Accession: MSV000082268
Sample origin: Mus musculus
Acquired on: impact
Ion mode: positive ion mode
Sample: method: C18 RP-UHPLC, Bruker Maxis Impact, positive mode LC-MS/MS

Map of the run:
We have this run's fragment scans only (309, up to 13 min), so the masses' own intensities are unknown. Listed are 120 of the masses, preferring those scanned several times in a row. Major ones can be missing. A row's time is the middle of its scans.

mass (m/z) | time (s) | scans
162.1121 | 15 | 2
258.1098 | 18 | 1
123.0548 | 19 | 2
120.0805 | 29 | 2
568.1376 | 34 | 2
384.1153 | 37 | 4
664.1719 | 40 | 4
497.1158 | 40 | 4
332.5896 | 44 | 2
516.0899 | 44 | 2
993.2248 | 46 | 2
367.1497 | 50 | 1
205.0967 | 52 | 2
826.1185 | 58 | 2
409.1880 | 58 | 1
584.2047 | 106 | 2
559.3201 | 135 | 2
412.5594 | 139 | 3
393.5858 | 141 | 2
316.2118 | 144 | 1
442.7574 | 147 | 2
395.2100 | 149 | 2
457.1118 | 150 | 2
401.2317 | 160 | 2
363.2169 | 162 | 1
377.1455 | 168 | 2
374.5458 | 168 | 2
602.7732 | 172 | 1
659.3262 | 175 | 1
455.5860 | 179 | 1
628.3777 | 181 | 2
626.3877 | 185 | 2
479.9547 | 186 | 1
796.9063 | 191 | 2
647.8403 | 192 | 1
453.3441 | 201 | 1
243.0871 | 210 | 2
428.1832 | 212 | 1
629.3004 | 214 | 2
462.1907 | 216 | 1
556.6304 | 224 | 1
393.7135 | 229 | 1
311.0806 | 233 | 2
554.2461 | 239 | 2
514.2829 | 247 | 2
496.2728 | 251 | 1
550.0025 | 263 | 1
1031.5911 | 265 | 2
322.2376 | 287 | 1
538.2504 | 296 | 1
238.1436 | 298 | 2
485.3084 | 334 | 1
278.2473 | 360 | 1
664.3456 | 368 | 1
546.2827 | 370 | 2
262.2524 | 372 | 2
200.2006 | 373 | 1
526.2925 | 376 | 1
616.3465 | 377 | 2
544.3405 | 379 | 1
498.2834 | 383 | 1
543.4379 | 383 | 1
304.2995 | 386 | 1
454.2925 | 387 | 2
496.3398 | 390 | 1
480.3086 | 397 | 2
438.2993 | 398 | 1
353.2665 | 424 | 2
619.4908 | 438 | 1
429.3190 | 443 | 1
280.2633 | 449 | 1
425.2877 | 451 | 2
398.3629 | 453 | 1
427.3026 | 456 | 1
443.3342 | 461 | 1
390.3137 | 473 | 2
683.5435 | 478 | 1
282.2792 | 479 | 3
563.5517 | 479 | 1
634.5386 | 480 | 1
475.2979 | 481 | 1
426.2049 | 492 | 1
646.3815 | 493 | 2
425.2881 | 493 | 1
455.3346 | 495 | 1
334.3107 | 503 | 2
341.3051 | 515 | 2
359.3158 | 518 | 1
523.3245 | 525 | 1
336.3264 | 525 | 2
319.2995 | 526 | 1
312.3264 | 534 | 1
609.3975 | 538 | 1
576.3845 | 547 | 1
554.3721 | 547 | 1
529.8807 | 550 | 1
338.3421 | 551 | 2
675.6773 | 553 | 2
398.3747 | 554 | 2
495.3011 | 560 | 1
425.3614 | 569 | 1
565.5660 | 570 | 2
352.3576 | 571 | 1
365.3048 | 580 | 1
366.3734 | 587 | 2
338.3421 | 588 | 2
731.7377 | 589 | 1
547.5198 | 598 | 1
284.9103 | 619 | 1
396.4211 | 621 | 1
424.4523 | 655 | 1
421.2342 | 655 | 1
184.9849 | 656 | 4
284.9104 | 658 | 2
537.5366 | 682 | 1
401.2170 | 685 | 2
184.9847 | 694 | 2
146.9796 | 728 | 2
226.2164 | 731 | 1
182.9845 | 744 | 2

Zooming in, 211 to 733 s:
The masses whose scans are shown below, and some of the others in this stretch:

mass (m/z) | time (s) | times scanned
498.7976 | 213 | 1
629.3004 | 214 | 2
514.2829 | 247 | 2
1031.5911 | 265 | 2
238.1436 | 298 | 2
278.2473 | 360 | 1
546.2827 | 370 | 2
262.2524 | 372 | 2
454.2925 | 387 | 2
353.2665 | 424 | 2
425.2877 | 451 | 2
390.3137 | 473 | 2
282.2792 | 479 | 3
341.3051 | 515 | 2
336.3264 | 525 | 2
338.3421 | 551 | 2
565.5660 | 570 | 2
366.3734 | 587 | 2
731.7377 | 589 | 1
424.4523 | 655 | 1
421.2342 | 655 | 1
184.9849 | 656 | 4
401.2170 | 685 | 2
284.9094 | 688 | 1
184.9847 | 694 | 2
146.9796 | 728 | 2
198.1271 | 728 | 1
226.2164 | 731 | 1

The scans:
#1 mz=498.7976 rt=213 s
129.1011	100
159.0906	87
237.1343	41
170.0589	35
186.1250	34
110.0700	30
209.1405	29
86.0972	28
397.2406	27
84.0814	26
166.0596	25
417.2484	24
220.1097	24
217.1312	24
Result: Fragments with one fitting formula: 159.0906 C10H11N2+, 84.0814 C5H10N+. No confident formula. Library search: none.

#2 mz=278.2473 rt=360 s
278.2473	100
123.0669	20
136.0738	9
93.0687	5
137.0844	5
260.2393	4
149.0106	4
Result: Tentative composition C18H32NO+.
Fragment ions: 278.2473 precursor; 123.0669 C7H9NO+•; 93.0687 C7H9+
Ranked candidates for C18H31NO [M+H]+: CCCCCCCCCCCCc1nc(C)ccc1O (in silico), p=0.07; 6-dodecyl-2-methylpyridin-3-ol, CCCCCCCCCCCCc1ccc(O)c(C)n1 (in silico), p=0.06; 4-methoxy-N-undecylaniline, CCCCCCCCCCCNc1ccc(OC)cc1, p=0.04; 2,3-dimethyl-6-undecyl-1H-pyridin-4-one, CCCCCCCCCCCc1cc(=O)c(C)c(C)[nH]1, p=0.03; other, p=0.80

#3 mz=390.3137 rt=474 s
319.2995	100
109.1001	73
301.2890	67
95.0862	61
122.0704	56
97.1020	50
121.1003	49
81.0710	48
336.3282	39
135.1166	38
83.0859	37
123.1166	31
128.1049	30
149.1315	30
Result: Fragments with one fitting formula: 149.1315 C11H17+, 135.1166 C10H15+, 123.1166 C9H15+, 122.0704 C6H8N3+, 121.1003 C9H13+, 109.1001 C8H13+, 83.0859 C6H11+. No confident formula. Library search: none.

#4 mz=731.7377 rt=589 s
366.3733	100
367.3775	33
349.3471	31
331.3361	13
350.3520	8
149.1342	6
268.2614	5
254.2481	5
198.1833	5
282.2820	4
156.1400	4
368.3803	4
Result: A weak lead: FA 24:1 amide, C24H47NO, [2M+H]+. This ion alone may not settle the call.
Fragment ions: 366.3733 C24H48NO+; 349.3471 C24H45O+; 331.3361 C24H43+; 268.2614 C17H34NO+; 254.2481 C16H32NO+

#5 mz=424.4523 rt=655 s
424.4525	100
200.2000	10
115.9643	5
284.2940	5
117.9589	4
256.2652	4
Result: Tentative composition C28H58NO+.
Fragment ions: 424.4525 precursor; 284.2940 C18H38NO+; 200.2000 C12H26NO+
Ranked candidates for C28H57NO [M+H]+: N-hexadecyldodecanamide, CCCCCCCCCCCCCCCCNC(=O)CCCCCCCCCCC, p=0.33; N-decyl-16-methylheptadecanamide, CCCCCCCCCCNC(=O)CCCCCCCCCCCCCCC(C)C, p=0.18; N-decyloctadecanamide, CCCCCCCCCCCCCCCCCC(=O)NCCCCCCCCCC, p=0.07; N-dodecylhexadecanamide, CCCCCCCCCCCCCCCC(=O)NCCCCCCCCCCCC, p=0.05; other, p=0.37

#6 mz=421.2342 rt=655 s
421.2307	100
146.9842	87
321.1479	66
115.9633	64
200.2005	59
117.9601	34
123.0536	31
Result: Tentatively Tri(butoxyethyl)phosphate, CCCCOCCOP(=O)(OCCOCCCC)OCCOCCCC (C18H39O7P, [M+Na]+).

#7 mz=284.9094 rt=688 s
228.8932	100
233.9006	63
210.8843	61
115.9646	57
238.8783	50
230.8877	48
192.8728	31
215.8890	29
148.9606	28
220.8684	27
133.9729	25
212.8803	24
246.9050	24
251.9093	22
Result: Likely inorganic or metal-containing ion.

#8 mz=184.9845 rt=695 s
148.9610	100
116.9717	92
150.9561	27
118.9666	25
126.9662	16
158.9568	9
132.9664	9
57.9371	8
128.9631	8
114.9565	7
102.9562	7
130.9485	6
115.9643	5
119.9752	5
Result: Likely inorganic or metal-containing ion.

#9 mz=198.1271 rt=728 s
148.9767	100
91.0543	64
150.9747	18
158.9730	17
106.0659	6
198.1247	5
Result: The ion is C14H16N+. A better scan would help confirm this. Some main peaks are unassigned, so the spectrum may be mixed.

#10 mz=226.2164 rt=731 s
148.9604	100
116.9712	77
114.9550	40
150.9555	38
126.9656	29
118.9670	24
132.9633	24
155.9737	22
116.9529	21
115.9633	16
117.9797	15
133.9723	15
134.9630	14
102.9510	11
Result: Tentative composition C14H28NO+. This spectrum alone may not be enough to confirm it. Some main peaks are unassigned, so the spectrum may be mixed.

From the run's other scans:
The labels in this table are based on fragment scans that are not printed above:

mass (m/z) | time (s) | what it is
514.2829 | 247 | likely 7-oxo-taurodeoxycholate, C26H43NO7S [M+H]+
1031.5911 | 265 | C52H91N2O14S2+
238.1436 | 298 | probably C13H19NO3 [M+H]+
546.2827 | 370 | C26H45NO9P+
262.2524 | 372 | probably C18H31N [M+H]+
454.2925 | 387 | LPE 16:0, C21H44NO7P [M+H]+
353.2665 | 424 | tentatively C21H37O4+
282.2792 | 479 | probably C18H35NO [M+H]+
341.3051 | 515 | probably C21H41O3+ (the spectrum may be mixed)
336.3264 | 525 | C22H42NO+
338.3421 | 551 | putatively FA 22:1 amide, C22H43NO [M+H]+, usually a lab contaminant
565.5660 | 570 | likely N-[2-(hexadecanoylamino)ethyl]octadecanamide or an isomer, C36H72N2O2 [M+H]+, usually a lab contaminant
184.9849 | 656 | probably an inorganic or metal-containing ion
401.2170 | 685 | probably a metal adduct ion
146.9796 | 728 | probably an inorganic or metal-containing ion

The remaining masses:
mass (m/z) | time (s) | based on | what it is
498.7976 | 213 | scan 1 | not assigned
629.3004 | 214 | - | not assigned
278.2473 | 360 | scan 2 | tentatively C18H32NO+
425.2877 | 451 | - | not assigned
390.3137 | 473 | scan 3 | not assigned
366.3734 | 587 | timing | probably [M+H]+ of the molecule that gives 731.7377 (tentatively FA 24:1 amide), usually a lab contaminant
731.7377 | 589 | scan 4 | tentatively FA 24:1 amide, C24H47NO [2M+H]+, usually a lab contaminant
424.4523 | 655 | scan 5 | tentatively C28H58NO+
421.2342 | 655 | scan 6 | tentatively Tri(butoxyethyl)phosphate, C18H39O7P [M+Na]+, usually a lab contaminant
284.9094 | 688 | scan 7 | probably an inorganic or metal-containing ion
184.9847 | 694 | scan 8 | probably an inorganic or metal-containing ion
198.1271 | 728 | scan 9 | probably C14H16N+ (the spectrum may be mixed)
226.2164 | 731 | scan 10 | tentatively C14H28NO+ (the spectrum may be mixed)

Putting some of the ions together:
- At 589 s, 2 masses probably come from one molecule, tentatively FA 24:1 amide (C24H47NO), usually a lab contaminant: 731.7377 [2M+H]+ and 366.3734 [M+H]+.